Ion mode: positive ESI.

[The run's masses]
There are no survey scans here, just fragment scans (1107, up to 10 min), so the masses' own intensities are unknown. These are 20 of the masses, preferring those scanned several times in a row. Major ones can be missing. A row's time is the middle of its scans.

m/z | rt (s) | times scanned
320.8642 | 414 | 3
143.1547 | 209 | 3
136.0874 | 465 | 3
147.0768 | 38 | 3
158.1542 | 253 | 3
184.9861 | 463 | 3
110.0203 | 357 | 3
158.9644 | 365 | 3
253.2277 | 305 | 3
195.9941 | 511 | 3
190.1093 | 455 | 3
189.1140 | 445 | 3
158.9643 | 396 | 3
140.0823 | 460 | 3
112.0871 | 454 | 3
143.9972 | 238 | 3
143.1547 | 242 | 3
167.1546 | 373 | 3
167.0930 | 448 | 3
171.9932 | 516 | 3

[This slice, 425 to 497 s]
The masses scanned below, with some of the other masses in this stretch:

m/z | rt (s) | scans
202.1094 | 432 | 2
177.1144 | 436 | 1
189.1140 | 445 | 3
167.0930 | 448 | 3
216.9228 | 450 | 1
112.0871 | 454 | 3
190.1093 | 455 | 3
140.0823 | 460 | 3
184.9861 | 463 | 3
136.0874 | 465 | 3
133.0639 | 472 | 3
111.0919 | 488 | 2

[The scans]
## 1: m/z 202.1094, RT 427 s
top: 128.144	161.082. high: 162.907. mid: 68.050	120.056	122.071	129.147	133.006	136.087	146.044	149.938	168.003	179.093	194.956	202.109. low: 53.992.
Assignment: The ion is C10H12N5+. This scan alone may not settle the call. Some main peaks are unassigned, so the spectrum may be mixed.

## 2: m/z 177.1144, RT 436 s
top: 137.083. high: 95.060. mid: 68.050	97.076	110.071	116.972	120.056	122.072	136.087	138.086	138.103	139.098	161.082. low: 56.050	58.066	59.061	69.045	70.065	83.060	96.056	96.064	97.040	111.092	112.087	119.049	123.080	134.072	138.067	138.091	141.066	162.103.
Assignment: Tentative composition C9H13N4+. This spectrum alone may not be enough to confirm it. Estimated probability 0.64.
Peak formulas, by exact mass:
161.082 C8H9N4+
139.098 C6H11N4+
138.103 C7H12N3+
137.083 C6H9N4+
136.087 C7H10N3+
122.072 C6H8N3+
120.056 C6H6N3+
112.087 C5H10N3+
110.071 C5H8N3+
97.076 C5H9N2+
96.056 C4H6N3+
95.060 C5H7N2+
68.050 C4H6N+

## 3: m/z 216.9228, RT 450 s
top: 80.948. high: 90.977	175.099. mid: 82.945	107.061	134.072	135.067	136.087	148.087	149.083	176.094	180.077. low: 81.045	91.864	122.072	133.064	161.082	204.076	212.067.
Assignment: Likely salt cluster ion: C2O2ClF3Na3+. Estimated probability 0.94.

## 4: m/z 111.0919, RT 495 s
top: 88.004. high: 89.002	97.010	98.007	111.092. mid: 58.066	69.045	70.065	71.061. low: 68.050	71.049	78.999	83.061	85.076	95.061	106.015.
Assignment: The ion is C6H11N2+. Some main peaks are unassigned, so the spectrum may be mixed.

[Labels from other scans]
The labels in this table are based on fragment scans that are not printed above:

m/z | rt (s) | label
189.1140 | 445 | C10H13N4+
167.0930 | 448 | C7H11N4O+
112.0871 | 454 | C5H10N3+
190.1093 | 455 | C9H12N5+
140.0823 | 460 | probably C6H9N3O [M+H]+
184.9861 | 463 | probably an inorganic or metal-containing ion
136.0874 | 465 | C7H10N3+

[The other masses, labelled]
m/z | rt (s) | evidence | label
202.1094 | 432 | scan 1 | probably C10H12N5+ (the spectrum may be mixed)
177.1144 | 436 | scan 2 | tentatively C9H13N4+
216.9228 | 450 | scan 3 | probably a salt cluster ion
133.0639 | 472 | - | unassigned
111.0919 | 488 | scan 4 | probably C6H11N2+ (the spectrum may be mixed)